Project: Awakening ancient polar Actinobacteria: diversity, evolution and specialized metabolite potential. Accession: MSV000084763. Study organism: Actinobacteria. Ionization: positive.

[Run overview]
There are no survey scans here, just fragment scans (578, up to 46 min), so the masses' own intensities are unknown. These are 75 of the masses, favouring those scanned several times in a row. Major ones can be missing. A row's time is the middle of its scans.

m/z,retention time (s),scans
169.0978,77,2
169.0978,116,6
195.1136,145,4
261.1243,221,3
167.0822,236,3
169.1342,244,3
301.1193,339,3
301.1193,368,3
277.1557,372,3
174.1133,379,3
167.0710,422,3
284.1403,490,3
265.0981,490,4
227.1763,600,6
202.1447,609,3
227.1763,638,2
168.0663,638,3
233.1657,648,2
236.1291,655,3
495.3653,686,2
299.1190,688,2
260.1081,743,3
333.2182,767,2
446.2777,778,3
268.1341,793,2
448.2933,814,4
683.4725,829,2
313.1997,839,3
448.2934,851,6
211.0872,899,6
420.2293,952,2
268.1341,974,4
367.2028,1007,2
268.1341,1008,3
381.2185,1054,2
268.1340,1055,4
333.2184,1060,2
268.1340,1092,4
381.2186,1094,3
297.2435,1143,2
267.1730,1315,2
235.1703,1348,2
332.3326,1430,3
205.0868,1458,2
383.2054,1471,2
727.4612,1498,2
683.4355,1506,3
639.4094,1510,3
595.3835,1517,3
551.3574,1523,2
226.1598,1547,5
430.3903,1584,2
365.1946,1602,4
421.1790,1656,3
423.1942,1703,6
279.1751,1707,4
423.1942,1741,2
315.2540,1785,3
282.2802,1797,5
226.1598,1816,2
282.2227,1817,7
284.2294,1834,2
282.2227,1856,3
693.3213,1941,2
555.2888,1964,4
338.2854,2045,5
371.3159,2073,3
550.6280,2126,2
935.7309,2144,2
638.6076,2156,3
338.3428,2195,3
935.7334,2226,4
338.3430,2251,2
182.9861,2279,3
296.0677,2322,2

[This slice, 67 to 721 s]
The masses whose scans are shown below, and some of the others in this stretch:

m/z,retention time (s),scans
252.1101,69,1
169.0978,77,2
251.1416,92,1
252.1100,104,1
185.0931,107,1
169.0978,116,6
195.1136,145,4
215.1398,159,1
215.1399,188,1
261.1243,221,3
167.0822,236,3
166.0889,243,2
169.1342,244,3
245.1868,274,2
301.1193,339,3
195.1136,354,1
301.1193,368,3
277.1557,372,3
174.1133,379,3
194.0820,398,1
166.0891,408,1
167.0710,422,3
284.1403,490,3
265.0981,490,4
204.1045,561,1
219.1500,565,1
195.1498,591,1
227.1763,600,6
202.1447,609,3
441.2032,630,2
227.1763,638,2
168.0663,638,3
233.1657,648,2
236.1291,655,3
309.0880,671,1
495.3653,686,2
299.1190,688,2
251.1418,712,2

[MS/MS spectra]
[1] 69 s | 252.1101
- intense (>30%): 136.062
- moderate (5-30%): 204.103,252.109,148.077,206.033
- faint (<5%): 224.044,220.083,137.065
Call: Ion C10H14N5O3+, likely [M+H]+ of C10H13N5O3; structure open. (p = 0.88).
Peaks:
  252.109 = C10H14N5O3+ precursor
  136.062 = C5H6N5+

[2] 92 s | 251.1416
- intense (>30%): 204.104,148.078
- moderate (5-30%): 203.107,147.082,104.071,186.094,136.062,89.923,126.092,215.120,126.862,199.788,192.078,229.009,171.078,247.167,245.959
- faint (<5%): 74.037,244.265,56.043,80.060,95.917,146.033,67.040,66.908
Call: Low-mass fragments fit 126.092 C7H12NO+, 104.071 C4H10NO2+.

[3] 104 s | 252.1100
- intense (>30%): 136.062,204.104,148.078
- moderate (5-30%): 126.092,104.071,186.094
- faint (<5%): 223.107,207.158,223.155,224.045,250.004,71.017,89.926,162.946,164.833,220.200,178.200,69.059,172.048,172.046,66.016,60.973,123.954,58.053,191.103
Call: Ion formula probably C10H14N5O3+. (p = 0.69).
Peaks:
  136.062 = C5H6N5+
  126.092 = C7H12NO+
  104.071 = C4H10NO2+
Possible structures for C10H13N5O3 [M+H]+ (probability):
  0.11 cordycepin, Nc1ncnc2c1ncn2C1OC(CO)CC1O
  0.04 5'-deoxyadenosine, CC1OC(n2cnc3c(N)ncnc32)C(O)C1O
  0.03 Oxetanocin A, Nc1ncnc2c1ncn2C1OC(CO)C1CO
  0.82 not listed

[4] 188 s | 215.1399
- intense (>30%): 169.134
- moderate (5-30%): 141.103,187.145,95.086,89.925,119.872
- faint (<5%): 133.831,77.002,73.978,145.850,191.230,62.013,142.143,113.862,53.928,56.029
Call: Neutral losses: CO to 187.145, CH2O2 to 169.134. Ranked ion formulas (unconfirmed): C10H19N2O3+, score 0.78. The first would be C10H18N2O3 as [M+H]+. Assuming C10H19N2O3+: assigned ions: 187.145 C9H19N2O2+, 169.134 C9H17N2O+, 141.103 C7H13N2O+, 95.086 C7H11+.

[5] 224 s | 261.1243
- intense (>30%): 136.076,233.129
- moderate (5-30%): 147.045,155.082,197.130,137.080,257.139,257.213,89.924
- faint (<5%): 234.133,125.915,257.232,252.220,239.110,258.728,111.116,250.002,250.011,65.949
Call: Ion C14H17N2O3+, likely [M+H]+ of C14H16N2O3; structure open. A better scan would help confirm this. (p = 0.85).
Peaks:
  233.129 = C13H17N2O2+ loss of CO
  155.082 = C7H11N2O2+
  147.045 = C9H7O2+
  136.076 = C8H10NO+
Possible structures for C14H16N2O3 [M+H]+ (probability):
  0.23 cyclo(tyrosyl-prolyl), O=C1NC(Cc2ccc(O)cc2)C(=O)N2CCCC12
  0.77 not listed

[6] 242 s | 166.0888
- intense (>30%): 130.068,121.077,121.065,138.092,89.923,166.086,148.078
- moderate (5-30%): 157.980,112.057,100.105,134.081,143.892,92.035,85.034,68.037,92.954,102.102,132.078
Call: Neutral losses: H2O to 148.078, 2 H2O to 130.068, 3 H2O to 112.057. Low-mass fragments fit 138.092 C8H12NO+, 121.065 C8H9O+, 102.102 C4H12N3+.

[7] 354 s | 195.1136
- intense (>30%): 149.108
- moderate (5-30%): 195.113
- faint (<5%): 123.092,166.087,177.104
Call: Ion C10H15N2O2+, likely [M+H]+ of C10H14N2O2; structure open. (p = 0.91).
Peaks:
  195.113 = C10H15N2O2+ precursor
  149.108 = C9H13N2+ loss of CH2O2
Possible structures for C10H14N2O2 [M+H]+ (probability):
  0.04 CC1C=CC2=C(N1)NC(C(=O)O)CC2
  0.03 2-(2-pyridin-3-ylethylamino)propanoic acid, CC(NCCc1cccnc1)C(=O)O
  0.03 3-ethyl-4-(1H-imidazol-5-ylmethyl)oxolan-2-one, CCC1C(=O)OCC1Cc1cnc[nH]1
  0.03 2-(4,5,6,7-tetrahydroindazol-1-yl)propanoic acid, CC(C(=O)O)n1ncc2c1CCCC2
  0.87 not listed

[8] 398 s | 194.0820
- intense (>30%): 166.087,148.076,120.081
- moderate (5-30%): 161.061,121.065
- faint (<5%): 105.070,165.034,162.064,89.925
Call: [M+H]+ of C10H11NO3, probably N-Formyl-phenylalanine, O=CNC(Cc1ccccc1)C(=O)O. (p = 0.76).
Peaks:
  166.087 = C9H12NO2+ loss of CO
  148.076 = C9H10NO+ loss of CH2O2
  121.065 = C8H9O+ loss of C2H3NO2
  120.081 = C8H10N+ phenylalanine immonium
  105.070 = C8H9+ loss of C2H3NO3
Possible structures for C10H11NO3 [M+H]+ (probability):
  0.76 N-Formyl-phenylalanine, O=CNC(Cc1ccccc1)C(=O)O
  0.03 N-formyl-2-hydroxy-3-phenylpropanamide, O=CNC(=O)C(O)Cc1ccccc1
  0.21 not listed

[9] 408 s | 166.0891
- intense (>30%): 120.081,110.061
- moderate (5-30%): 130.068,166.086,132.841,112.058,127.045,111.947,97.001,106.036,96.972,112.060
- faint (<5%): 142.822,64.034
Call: Neutral losses: 2 H2O to 130.068.

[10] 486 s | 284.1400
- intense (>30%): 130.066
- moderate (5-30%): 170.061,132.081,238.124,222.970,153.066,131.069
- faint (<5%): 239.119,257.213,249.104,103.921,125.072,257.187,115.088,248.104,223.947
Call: Tentative: cyclo(L-Trp-L-Pro) (C16H17N3O2, [M+H]+), O=C1NC(Cc2c[nH]c3ccccc23)C(=O)N2CCCC12, or a close isomer. (Organic acids and derivatives / Carboxylic acids and derivatives).
Peaks:
  239.119 = C15H15N2O+ loss of CH3NO
  170.061 = C11H8NO+
  153.066 = C7H9N2O2+
  132.081 = C9H10N+
  130.066 = C9H8N+
  125.072 = C6H9N2O+
  115.088 = C5H11N2O+

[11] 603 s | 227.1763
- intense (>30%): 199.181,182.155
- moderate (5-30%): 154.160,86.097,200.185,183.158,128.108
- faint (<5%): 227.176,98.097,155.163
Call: Ion C12H23N2O2+, likely [M+H]+ of C12H22N2O2; structure open. (p = 0.99). Likely class: Carboxylic acids and derivatives.
Peaks:
  227.176 = C12H23N2O2+ precursor
  199.181 = C11H23N2O+ loss of CO
  182.155 = C11H20NO+ loss of CH3NO
  154.160 = C10H20N+ loss of C2H3NO2
  128.108 = C7H14NO+ loss of C5H9NO
  86.097 = C5H12N+
Possible structures for C12H22N2O2 [M+H]+ (probability):
  0.28 Cyclo(L-leucyl-leucyl), CC(C)CC1NC(=O)C(CC(C)C)NC1=O
  0.14 Cyclo-(Leu-Ile), CCC(C)C1N=C(O)C(CC(C)C)N=C1O
  0.07 cyclo(L-isoleucyl-isoleucyl), CCC(C)C1NC(=O)C(C(C)CC)NC1=O
  0.51 not listed

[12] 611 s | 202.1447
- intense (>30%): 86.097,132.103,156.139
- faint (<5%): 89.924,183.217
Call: Ion C10H20NO3+, likely [M+H]+ of C10H19NO3; structure open. (p = 0.98). Likely class: Carboxylic acids and derivatives.
Peaks:
  156.139 = C9H18NO+ loss of CH2O2
  132.103 = C6H14NO2+ loss of C4H6O
  86.097 = C5H12N+

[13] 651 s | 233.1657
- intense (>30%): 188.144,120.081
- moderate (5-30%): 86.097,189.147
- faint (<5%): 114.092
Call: Ion formula C14H21N2O+; adduct and structure open. (p = 0.99). Likely class: Carboxylic acids and derivatives.
Peaks:
  188.144 = C13H18N+ loss of CH3NO
  120.081 = C8H10N+
  86.097 = C5H12N+

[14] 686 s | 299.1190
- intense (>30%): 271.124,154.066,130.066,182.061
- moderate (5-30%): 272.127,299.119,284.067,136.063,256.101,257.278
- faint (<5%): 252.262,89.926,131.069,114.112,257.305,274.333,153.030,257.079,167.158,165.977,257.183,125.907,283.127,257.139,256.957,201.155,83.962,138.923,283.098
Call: Ion formula C20H15N2O+; adduct and structure open. (p = 0.93).
Peaks:
  299.119 = C20H15N2O+ precursor
  271.124 = C19H15N2+ loss of CO
  182.061 = C12H8NO+
  154.066 = C11H8N+
  130.066 = C9H8N+

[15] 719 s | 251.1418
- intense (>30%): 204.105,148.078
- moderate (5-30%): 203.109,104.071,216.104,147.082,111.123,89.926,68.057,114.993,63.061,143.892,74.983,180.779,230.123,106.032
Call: Neutral losses: H2O + NH3 to 216.104. Low-mass fragments fit 104.071 C4H10NO2+.

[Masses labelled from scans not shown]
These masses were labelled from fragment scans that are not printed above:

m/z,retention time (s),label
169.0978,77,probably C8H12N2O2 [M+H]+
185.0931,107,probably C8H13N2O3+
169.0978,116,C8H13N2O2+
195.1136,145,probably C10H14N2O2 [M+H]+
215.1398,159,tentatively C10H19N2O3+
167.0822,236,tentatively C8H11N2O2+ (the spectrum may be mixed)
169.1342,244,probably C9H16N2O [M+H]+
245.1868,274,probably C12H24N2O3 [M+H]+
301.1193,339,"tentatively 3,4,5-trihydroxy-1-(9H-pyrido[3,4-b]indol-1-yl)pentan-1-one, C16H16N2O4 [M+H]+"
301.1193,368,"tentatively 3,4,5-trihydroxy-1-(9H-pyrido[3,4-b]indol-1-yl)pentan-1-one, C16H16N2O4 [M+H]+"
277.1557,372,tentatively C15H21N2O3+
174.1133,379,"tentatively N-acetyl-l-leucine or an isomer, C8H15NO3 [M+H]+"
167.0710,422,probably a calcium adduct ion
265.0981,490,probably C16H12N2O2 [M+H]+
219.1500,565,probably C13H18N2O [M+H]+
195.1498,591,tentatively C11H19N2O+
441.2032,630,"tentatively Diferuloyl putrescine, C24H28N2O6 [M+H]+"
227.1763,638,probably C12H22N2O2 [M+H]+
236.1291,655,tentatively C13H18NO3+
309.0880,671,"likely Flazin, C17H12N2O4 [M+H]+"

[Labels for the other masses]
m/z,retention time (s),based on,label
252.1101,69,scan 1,probably C10H13N5O3 [M+H]+
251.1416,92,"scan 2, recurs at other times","unlabelled (perhaps background, or a peak's tail)"
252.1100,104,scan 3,tentatively C10H14N5O3+
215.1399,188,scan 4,unlabelled
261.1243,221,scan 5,probably C14H16N2O3 [M+H]+
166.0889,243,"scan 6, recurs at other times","unlabelled (perhaps background, or a peak's tail)"
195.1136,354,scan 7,probably C10H14N2O2 [M+H]+
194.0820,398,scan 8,"likely N-Formyl-phenylalanine, C10H11NO3 [M+H]+"
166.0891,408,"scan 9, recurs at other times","unlabelled (perhaps background, or a peak's tail)"
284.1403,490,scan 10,"tentatively cyclo(L-Trp-L-Pro) or an isomer, C16H17N3O2 [M+H]+"
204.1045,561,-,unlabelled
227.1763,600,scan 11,probably C12H22N2O2 [M+H]+
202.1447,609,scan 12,probably C10H19NO3 [M+H]+
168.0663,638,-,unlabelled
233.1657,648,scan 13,C14H21N2O+
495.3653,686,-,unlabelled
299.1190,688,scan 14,C20H15N2O+
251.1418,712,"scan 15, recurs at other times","unlabelled (perhaps background, or a peak's tail)"